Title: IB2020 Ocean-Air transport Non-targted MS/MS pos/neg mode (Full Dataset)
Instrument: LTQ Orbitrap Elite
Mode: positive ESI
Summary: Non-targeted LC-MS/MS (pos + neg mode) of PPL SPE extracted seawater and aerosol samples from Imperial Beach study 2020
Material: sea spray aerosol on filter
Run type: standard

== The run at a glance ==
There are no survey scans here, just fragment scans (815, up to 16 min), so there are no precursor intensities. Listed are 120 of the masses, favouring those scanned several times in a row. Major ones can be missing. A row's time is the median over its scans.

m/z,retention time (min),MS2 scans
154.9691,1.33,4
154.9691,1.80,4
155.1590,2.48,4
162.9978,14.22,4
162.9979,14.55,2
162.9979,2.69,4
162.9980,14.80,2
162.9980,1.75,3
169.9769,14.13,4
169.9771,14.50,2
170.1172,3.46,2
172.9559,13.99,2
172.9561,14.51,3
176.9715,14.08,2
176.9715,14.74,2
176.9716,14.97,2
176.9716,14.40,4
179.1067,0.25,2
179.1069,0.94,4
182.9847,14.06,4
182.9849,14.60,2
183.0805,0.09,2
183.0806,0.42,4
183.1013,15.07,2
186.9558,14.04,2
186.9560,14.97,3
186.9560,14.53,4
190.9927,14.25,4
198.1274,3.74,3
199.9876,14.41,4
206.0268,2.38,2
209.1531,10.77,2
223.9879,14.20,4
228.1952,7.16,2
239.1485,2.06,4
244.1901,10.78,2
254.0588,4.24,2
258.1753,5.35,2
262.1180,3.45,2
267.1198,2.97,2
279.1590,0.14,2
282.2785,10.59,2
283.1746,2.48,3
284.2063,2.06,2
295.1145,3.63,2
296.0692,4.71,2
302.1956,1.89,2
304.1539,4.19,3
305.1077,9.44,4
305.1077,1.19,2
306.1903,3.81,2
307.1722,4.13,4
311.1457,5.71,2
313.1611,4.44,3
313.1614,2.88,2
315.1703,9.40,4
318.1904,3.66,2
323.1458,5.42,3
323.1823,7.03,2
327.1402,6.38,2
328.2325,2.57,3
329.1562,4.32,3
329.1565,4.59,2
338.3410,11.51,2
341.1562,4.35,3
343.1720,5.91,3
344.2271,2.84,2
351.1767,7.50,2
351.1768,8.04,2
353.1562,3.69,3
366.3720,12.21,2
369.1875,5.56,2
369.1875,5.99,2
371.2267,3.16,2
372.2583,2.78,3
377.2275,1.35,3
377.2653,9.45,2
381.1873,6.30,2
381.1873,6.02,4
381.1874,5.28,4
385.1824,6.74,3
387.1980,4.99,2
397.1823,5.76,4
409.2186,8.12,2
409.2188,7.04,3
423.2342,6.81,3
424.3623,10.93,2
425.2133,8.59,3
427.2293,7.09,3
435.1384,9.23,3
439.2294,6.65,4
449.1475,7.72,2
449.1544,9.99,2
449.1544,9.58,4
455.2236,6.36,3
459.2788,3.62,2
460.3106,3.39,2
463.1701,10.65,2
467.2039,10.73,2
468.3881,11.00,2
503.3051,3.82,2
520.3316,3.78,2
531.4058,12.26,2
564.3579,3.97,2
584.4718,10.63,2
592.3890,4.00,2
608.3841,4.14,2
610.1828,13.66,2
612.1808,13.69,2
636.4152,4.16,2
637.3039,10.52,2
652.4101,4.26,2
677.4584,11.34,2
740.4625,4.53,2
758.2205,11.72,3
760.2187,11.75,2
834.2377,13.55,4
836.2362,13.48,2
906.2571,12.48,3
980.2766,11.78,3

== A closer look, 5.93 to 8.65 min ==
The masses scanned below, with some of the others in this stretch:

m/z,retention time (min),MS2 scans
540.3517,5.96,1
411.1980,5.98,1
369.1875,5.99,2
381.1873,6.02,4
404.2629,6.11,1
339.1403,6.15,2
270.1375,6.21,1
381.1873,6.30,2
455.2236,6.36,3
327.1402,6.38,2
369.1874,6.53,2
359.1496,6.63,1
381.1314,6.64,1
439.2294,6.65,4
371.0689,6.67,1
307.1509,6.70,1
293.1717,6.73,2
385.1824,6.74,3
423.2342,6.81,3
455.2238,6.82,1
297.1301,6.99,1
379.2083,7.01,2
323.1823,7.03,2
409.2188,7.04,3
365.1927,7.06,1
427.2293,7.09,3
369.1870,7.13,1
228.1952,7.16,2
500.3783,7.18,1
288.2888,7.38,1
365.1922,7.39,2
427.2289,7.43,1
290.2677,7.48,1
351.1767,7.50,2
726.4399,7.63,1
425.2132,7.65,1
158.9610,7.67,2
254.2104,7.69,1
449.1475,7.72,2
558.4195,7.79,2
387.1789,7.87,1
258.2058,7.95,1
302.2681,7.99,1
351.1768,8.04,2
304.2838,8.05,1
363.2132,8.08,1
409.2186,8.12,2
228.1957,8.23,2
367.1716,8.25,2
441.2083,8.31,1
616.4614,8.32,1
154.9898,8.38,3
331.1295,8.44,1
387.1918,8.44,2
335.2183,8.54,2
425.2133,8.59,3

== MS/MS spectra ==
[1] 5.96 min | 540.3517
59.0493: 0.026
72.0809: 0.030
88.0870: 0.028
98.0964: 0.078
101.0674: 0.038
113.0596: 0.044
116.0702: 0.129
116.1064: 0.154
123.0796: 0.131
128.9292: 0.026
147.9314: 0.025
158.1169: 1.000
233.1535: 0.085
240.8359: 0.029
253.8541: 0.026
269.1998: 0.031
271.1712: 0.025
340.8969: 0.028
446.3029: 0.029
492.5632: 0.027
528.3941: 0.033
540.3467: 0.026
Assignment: C29H50NO8+; most likely C29H49NO8 as [M+H]+. No structure assigned.
Structure candidates, most likely first: Erythralosamine, CCC1OC(=O)C(C)C(O)C(C)C(OC2OC(C)CC(N(C)C)C2O)C2(C)CC(C)C3(OC1(C)C=C3C)O2 as [M+H]+ 0.17; CCC1OC(=O)C(C)C(=O)C(C)C(OC2OC(C)CC(N(C)C)C2O)C(C)CC(C)C(=O)C(C)=CC1(C)O as [M+H]+ 0.12; CCC(O)C(C)(O)C1OC(=O)C(C)C(O)C(C)C(OC2OC(C)CC(N(C)C)C2O)C2(C)CC(C)=C(O2)C1C as [M+H-H2O]+ 0.07; not listed 0.64
Annotated peaks: 98.0964: C6H12N+; 113.0596: C6H9O2+; 116.0702: C5H10NO2+; 116.1064: C6H14NO+; 123.0796: C8H11O+; 158.1169: C8H16NO2+; 233.1535: C15H21O2+; 540.3467: C29H50NO8+ precursor

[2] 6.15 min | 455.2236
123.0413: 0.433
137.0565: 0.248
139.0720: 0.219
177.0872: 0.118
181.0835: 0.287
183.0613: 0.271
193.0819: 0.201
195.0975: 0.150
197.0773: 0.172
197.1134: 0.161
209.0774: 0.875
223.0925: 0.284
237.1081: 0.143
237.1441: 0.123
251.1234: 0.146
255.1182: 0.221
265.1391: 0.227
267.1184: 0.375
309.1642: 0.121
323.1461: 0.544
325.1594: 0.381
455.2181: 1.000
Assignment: Unknown.

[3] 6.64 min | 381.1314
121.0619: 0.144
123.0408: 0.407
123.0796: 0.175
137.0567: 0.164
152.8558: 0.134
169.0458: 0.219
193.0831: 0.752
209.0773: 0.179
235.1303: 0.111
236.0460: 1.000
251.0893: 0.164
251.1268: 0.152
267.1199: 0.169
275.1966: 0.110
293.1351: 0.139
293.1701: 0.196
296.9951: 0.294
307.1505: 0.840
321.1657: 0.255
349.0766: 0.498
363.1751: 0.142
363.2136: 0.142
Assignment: Low-mass fragments fit 123.0796 C8H11O+.

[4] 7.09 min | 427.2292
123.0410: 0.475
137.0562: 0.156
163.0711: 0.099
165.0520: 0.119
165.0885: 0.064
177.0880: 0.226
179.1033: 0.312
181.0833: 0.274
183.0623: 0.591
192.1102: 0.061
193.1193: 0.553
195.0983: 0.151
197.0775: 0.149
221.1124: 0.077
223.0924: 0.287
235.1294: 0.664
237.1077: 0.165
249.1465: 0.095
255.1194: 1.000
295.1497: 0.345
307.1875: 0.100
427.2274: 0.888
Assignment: C20H36NaO8+; most likely C20H36O8 as [M+Na]+. No structure assigned.
Annotated peaks: 123.0410: C5H8NaO2+; 137.0562: C6H10NaO2+; 165.0520: C7H10NaO3+; 165.0885: C8H14NaO2+; 177.0880: C9H14NaO2+; 179.1033: C9H16NaO2+; 181.0833: C8H14NaO3+; 183.0623: C7H12NaO4+; 193.1193: C10H18NaO2+; 195.0983: C9H16NaO3+; 197.0775: C8H14NaO4+; 223.0924: C10H16NaO4+; 235.1294: C12H20NaO3+; 255.1194: C11H20NaO5+; 295.1497: C14H24NaO5+; 307.1875: C16H28NaO4+; 427.2274: C20H36NaO8+ precursor

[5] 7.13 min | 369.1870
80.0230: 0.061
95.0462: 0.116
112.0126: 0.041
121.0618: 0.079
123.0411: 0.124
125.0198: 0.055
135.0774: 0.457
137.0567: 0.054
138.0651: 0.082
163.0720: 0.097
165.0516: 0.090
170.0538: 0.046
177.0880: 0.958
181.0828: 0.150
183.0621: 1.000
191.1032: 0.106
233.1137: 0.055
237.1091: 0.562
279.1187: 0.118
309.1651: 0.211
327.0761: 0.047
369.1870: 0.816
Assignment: C17H30NaO7+; most likely C17H30O7 as [M+Na]+. No structure assigned.
Annotated peaks: 95.0462: C4H8NaO+; 121.0618: C6H10NaO+; 123.0411: C5H8NaO2+; 125.0198: C4H6NaO3+; 135.0774: C7H12NaO+; 137.0567: C6H10NaO2+; 163.0720: C8H12NaO2+; 165.0516: C7H10NaO3+; 177.0880: C9H14NaO2+; 181.0828: C8H14NaO3+; 183.0621: C7H12NaO4+; 191.1032: C10H16NaO2+; 233.1137: C12H18NaO3+; 237.1091: C11H18NaO4+; 279.1187: C13H20NaO5+ loss of C4H10O2; 309.1651: C15H26NaO5+ loss of C2H4O2; 369.1870: C17H30NaO7+ precursor

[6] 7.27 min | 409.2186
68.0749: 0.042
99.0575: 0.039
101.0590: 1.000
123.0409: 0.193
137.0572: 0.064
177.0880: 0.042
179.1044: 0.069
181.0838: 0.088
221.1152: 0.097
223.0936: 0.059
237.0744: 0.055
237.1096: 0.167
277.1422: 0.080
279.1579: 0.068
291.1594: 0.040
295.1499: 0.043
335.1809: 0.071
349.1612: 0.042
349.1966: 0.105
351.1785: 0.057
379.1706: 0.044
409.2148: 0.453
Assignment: C20H34NaO7+; most likely C20H34O7 as [M+Na]+. No structure assigned.
Annotated peaks: 101.0590: C5H9O2+; 123.0409: C5H8NaO2+; 137.0572: C6H10NaO2+; 177.0880: C9H14NaO2+; 179.1044: C9H16NaO2+; 181.0838: C8H14NaO3+; 223.0936: C10H16NaO4+; 237.1096: C11H18NaO4+; 279.1579: C16H23O4+; 295.1499: C14H24NaO5+; 335.1809: C17H28NaO5+ loss of C3H6O2; 349.1612: C17H26NaO6+ loss of C3H8O; 349.1966: C18H30NaO5+ loss of C2H4O2; 379.1706: C18H28NaO7+ loss of C2H6; 409.2148: C20H34NaO7+ precursor

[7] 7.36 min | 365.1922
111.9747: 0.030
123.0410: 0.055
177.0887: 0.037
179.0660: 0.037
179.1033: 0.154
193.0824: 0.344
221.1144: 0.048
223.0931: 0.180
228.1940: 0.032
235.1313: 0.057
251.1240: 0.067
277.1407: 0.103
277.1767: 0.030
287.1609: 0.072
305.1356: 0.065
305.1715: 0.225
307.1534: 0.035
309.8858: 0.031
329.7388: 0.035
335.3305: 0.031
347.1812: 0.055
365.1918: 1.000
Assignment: C18H30NaO6+; most likely C18H30O6 as [M+Na]+. No structure assigned.
Annotated peaks: 123.0410: C5H8NaO2+; 177.0887: C9H14NaO2+; 179.1033: C9H16NaO2+; 193.0824: C9H14NaO3+; 221.1144: C11H18NaO3+; 223.0931: C10H16NaO4+; 235.1313: C14H19O3+; 251.1240: C12H20NaO4+; 277.1407: C14H22NaO4+ loss of C4H8O2; 277.1767: C15H26NaO3+ loss of C3H4O3; 287.1609: C16H24NaO3+ loss of C2H6O3; 305.1356: C15H22NaO5+ loss of C3H8O; 305.1715: C16H26NaO4+ loss of C2H4O2; 347.1812: C18H28NaO5+ loss of H2O; 365.1918: C18H30NaO6+ precursor

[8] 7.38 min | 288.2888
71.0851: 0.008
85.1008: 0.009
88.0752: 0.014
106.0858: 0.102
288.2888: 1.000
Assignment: The ion is C17H38NO2+.
Annotated peaks: 71.0851: C5H11+; 85.1008: C6H13+; 288.2888: C17H38NO2+ precursor

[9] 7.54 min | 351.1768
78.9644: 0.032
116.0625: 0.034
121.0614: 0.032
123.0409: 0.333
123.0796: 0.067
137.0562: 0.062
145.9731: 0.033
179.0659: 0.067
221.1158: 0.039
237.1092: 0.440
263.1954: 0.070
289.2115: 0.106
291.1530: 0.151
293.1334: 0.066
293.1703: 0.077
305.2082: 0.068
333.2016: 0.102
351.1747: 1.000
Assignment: C17H28NaO6+; most likely C17H28O6 as [M+Na]+. No structure assigned.
Annotated peaks: 121.0614: C6H10NaO+; 123.0409: C5H8NaO2+; 123.0796: C8H11O+; 137.0562: C6H10NaO2+; 221.1158: C13H17O3+; 237.1092: C11H18NaO4+; 293.1703: C15H26NaO4+ loss of C2H2O2; 351.1747: C17H28NaO6+ precursor

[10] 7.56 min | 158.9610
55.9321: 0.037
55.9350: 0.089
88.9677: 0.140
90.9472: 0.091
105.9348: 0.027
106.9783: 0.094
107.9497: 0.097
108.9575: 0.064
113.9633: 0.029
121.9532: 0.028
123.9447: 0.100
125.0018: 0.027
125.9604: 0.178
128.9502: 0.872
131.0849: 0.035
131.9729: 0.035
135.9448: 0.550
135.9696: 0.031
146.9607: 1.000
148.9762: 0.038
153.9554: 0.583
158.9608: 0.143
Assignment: Reads as inorganic or metal-containing ion.

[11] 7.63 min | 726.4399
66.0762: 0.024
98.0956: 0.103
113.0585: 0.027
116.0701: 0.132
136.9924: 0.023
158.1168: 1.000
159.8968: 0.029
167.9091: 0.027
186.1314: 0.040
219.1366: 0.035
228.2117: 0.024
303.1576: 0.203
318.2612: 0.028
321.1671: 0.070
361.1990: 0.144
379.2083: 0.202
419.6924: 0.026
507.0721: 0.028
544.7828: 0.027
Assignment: The ion is C38H64NO12+. Class: Organooxygen compounds.
Annotated peaks: 98.0956: C6H12N+; 116.0701: C5H10NO2+; 158.1168: C8H16NO2+; 303.1576: C18H23O4+; 361.1990: C21H29O5+

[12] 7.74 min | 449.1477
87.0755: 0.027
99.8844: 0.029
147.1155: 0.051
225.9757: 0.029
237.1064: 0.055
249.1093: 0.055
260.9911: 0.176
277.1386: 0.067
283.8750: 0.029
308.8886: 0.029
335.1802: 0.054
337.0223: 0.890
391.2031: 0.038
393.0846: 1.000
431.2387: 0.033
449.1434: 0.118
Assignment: Ion formula probably C19H31O8P2+. This scan alone may not settle the call.
Structure candidates for C19H30O8P2 [M+H]+, most likely first: CC(C)(C)c1ccc(OP2(=O)OCC3(COP(=O)(O)OC3)CO2)c(C(C)(C)C)c1 0.32; not listed 0.68
Annotated peaks: 147.1155: C11H15+; 260.9911: C5H11O8P2+; 337.0223: C11H15O8P2+; 393.0846: C15H23O8P2+ loss of C4H8; 449.1434: C19H31O8P2+ precursor

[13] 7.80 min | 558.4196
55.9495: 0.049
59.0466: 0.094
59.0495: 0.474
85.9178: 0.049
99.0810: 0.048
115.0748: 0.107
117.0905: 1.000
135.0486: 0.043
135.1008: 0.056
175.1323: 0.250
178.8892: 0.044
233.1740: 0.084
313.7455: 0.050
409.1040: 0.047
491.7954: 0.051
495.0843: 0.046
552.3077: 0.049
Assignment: [M+NH4]+ of C27H56O10; best candidate, uncertain: PPG (9), CC(O)COC(C)COC(C)COC(C)COC(C)COC(C)COC(C)COC(C)COC(C)CO. Class: Organooxygen compounds.
Structure candidates for C27H56O10 [M+NH4]+, most likely first: PPG (9), CC(O)COC(C)COC(C)COC(C)COC(C)COC(C)COC(C)COC(C)COC(C)CO 0.69; not listed 0.31
Annotated peaks: 59.0495: C3H7O+; 99.0810: C6H11O+; 115.0748: C6H11O2+; 117.0905: C6H13O2+; 135.1008: C6H15O3+; 175.1323: C9H19O3+; 233.1740: C12H25O4+

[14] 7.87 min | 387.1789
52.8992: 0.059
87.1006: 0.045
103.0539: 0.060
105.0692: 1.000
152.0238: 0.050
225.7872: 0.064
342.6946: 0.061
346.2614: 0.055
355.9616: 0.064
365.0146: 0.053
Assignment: Likely Cc1ccc(C2OC3COC(c4ccc(C)cc4)OC3C(C(O)CO)O2)cc1 (C22H26O6, [M+H]+).
Structure candidates for C22H26O6 [M+H]+, most likely first: Cc1ccc(C2OC3COC(c4ccc(C)cc4)OC3C(C(O)CO)O2)cc1 0.70; not listed 0.30
Annotated peaks: 103.0539: C8H7+; 105.0692: C8H9+

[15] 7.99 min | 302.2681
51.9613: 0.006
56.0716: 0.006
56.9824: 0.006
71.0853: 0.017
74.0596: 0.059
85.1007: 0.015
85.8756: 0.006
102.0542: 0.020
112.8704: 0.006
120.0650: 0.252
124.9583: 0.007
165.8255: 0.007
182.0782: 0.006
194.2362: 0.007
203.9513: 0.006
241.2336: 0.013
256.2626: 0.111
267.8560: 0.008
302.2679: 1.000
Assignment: C17H36NO3+; most likely C17H35NO3 as [M+H]+. No structure assigned. Class: Carboxylic acids and derivatives.
Annotated peaks: 71.0853: C5H11+; 74.0596: C3H8NO+; 85.1007: C6H13+; 102.0542: C4H8NO2+; 120.0650: C4H10NO3+; 256.2626: C16H34NO+ loss of CH2O2; 302.2679: C17H36NO3+ precursor

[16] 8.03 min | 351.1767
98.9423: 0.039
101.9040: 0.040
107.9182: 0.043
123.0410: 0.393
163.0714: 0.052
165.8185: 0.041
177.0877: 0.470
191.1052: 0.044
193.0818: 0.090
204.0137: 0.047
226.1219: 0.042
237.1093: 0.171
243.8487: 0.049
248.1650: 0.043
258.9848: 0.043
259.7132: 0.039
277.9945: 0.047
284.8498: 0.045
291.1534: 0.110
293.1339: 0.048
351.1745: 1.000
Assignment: Ion formula probably C17H28NaO6+.
Annotated peaks: 123.0410: C5H8NaO2+; 163.0714: C8H12NaO2+; 177.0877: C9H14NaO2+; 191.1052: C12H15O2+; 193.0818: C9H14NaO3+; 237.1093: C11H18NaO4+; 293.1339: C14H22NaO5+ loss of C3H6O; 351.1745: C17H28NaO6+ precursor

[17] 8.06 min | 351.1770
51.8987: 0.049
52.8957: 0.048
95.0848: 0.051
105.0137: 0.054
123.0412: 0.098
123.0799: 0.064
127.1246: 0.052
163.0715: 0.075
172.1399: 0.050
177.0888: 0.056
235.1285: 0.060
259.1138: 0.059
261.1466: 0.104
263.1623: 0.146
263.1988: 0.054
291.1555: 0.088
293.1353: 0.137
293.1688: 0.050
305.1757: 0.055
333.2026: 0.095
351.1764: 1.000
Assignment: The ion is C17H28NaO6+.
Structure candidates for C17H28O6 [M+Na]+, most likely first: Cytospolide G, CC(=O)OC1C=CCCC(O)C(CCCC(C)O)OC(=O)C1C 0.09; Cytospolide P, CCCCCC1OC(=O)C(C)C(=O)CC(OC(C)=O)CCC1O 0.04; not listed 0.87
Annotated peaks: 95.0848: C7H11+; 123.0412: C5H8NaO2+; 123.0799: C8H11O+; 163.0715: C8H12NaO2+; 177.0888: C9H14NaO2+; 259.1138: C10H20NaO6+ loss of C7H8; 261.1466: C16H21O3+; 263.1623: C16H23O3+; 291.1555: C15H24NaO4+ loss of C2H4O2; 293.1353: C14H22NaO5+ loss of C3H6O; 351.1764: C17H28NaO6+ precursor

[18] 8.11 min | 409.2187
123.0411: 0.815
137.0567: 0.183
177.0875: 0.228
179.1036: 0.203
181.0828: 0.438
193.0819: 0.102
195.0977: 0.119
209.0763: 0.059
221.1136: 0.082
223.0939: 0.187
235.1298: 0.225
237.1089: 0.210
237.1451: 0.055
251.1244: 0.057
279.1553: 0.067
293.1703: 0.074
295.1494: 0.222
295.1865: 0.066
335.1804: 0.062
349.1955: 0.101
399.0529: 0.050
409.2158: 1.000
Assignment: Ion formula probably C20H34NaO7+.
Annotated peaks: 123.0411: C5H8NaO2+; 137.0567: C6H10NaO2+; 177.0875: C9H14NaO2+; 179.1036: C9H16NaO2+; 181.0828: C8H14NaO3+; 193.0819: C9H14NaO3+; 195.0977: C9H16NaO3+; 221.1136: C11H18NaO3+; 223.0939: C10H16NaO4+; 235.1298: C12H20NaO3+; 237.1089: C11H18NaO4+; 237.1451: C12H22NaO3+; 251.1244: C12H20NaO4+; 279.1553: C14H24NaO4+; 293.1703: C15H26NaO4+; 295.1865: C15H28NaO4+; 409.2158: C20H34NaO7+ precursor

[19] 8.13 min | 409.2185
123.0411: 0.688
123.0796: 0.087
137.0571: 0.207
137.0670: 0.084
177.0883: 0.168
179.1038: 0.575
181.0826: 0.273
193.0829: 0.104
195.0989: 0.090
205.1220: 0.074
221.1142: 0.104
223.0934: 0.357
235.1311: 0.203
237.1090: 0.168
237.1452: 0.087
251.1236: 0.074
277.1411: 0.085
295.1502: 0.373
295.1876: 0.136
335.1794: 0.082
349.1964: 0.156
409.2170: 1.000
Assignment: C20H34NaO7+; most likely C20H34O7 as [M+Na]+. No structure assigned.
Annotated peaks: 123.0411: C5H8NaO2+; 123.0796: C8H11O+; 137.0571: C6H10NaO2+; 177.0883: C9H14NaO2+; 179.1038: C9H16NaO2+; 181.0826: C8H14NaO3+; 193.0829: C9H14NaO3+; 195.0989: C9H16NaO3+; 205.1220: C13H17O2+; 221.1142: C11H18NaO3+; 223.0934: C10H16NaO4+; 235.1311: C14H19O3+; 237.1090: C11H18NaO4+; 237.1452: C12H22NaO3+; 251.1236: C12H20NaO4+; 295.1502: C14H24NaO5+; 295.1876: C15H28NaO4+; 349.1964: C18H30NaO5+ loss of C2H4O2; 409.2170: C20H34NaO7+ precursor

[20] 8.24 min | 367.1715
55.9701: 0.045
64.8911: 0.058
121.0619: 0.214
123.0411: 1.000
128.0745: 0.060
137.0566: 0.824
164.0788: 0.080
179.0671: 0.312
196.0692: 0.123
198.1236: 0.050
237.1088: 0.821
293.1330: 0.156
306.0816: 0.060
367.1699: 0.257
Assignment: Ion formula probably C17H28NaO7+.
Annotated peaks: 121.0619: C6H10NaO+; 123.0411: C5H8NaO2+; 137.0566: C6H10NaO2+; 179.0671: C8H12NaO3+; 237.1088: C11H18NaO4+; 367.1699: C17H28NaO7+ precursor

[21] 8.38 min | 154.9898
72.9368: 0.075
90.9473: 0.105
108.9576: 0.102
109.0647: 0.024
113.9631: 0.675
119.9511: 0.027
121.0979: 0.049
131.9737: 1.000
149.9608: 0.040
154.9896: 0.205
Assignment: Reads as inorganic or metal-containing ion.

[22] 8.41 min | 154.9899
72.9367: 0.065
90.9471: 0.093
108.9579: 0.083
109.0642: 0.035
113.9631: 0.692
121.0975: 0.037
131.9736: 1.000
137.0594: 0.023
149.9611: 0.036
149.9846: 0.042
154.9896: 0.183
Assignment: Reads as inorganic or metal-containing ion.

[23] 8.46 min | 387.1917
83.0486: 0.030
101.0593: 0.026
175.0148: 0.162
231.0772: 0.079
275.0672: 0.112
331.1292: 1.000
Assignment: Ion formula probably C21H27N2O5+. This scan alone may not settle the call.

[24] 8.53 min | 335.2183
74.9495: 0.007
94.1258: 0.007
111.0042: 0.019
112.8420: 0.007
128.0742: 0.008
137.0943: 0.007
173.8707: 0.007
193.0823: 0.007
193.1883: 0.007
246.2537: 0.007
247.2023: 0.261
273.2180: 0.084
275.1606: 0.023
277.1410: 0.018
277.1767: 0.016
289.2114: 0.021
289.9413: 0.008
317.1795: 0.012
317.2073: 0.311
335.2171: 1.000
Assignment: C18H32NaO4+; most likely C18H32O4 as [M+Na]+. No structure assigned.
Annotated peaks: 111.0042: C3H4NaO3+; 247.2023: C15H28NaO+ loss of C3H4O3; 273.2180: C17H30NaO+ loss of CH2O3; 275.1606: C15H24NaO3+ loss of C3H8O; 277.1767: C15H26NaO3+ loss of C3H6O; 317.2073: C18H30NaO3+ loss of H2O; 335.2171: C18H32NaO4+ precursor

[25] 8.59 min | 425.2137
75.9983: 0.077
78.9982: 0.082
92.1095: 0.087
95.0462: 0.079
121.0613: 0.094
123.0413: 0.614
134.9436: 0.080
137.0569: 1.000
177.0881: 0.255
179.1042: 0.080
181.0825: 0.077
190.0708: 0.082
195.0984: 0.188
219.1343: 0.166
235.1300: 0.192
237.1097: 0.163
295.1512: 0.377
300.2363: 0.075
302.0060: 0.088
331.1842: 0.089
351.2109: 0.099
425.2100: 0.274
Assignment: C20H34NaO8+; most likely C20H34O8 as [M+Na]+. No structure assigned. This scan alone may not settle the call.
Annotated peaks: 95.0462: C4H8NaO+; 121.0613: C6H10NaO+; 123.0413: C5H8NaO2+; 137.0569: C6H10NaO2+; 177.0881: C9H14NaO2+; 179.1042: C9H16NaO2+; 181.0825: C8H14NaO3+; 195.0984: C9H16NaO3+; 219.1343: C12H20NaO2+; 235.1300: C12H20NaO3+; 237.1097: C11H18NaO4+; 295.1512: C14H24NaO5+; 425.2100: C20H34NaO8+ precursor

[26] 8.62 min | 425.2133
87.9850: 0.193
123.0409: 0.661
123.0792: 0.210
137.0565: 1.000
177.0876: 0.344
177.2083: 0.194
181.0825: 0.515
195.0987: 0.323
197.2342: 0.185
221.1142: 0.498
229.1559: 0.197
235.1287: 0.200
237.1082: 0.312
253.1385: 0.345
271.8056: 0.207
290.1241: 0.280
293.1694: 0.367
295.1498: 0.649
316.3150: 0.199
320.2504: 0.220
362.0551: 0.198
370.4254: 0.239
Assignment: C20H34NaO8+; most likely C20H34O8 as [M+Na]+. No structure assigned. This scan alone may not settle the call.
Annotated peaks: 123.0409: C5H8NaO2+; 123.0792: C8H11O+; 137.0565: C6H10NaO2+; 177.0876: C9H14NaO2+; 181.0825: C8H14NaO3+; 195.0987: C9H16NaO3+; 221.1142: C11H18NaO3+; 229.1559: C14H22NaO+; 235.1287: C12H20NaO3+; 237.1082: C11H18NaO4+; 295.1498: C14H24NaO5+

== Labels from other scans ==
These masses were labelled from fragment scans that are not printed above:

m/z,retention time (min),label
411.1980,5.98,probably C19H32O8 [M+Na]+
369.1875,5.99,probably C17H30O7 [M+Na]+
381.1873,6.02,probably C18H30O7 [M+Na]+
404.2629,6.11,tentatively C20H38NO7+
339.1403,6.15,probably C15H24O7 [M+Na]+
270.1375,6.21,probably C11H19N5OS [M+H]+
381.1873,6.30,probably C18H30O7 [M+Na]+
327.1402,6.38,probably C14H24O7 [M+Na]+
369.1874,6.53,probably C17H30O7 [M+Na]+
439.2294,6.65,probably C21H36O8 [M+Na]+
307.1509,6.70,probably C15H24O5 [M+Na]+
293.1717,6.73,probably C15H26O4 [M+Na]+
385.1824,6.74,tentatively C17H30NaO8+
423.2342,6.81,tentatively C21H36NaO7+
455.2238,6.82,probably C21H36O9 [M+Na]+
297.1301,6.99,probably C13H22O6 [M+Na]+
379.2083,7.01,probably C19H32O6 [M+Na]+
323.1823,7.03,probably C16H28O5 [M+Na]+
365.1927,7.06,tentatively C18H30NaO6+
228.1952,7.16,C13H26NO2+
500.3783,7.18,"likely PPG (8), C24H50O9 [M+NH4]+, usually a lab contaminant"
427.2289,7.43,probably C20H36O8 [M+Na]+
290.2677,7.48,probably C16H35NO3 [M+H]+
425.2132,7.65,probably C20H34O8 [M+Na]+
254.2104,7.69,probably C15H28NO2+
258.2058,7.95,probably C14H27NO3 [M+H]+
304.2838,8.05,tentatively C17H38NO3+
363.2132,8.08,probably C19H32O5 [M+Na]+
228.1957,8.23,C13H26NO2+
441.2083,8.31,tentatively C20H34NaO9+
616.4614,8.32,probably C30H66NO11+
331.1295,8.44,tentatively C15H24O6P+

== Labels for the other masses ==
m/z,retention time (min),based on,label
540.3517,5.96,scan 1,probably C29H49NO8 [M+H]+
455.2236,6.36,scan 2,no label
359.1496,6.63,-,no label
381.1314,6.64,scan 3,no label
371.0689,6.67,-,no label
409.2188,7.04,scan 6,probably C20H34O7 [M+Na]+
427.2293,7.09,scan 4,probably C20H36O8 [M+Na]+
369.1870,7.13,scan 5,probably C17H30O7 [M+Na]+
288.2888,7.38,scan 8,C17H38NO2+
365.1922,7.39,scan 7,probably C18H30O6 [M+Na]+
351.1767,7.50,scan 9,probably C17H28O6 [M+Na]+
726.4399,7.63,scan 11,C38H64NO12+
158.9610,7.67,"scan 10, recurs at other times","probably an inorganic or metal-containing ion (perhaps background, or a peak's tail)"
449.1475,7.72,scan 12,tentatively C19H31O8P2+
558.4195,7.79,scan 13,"tentatively PPG (9), C27H56O10 [M+NH4]+, usually a lab contaminant"
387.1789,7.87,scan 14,"likely Cc1ccc(C2OC3COC(c4ccc(C)cc4)OC3C(C(O)CO)O2)cc1, C22H26O6 [M+H]+"
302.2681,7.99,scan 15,probably C17H35NO3 [M+H]+
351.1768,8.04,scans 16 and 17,tentatively C17H28NaO6+
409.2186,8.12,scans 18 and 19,probably C20H34O7 [M+Na]+
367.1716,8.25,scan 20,tentatively C17H28NaO7+
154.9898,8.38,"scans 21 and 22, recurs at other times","probably an inorganic or metal-containing ion (perhaps background, or a peak's tail)"
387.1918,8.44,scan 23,tentatively C21H27N2O5+
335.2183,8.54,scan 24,probably C18H32O4 [M+Na]+
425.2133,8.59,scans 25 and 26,probably C20H34O8 [M+Na]+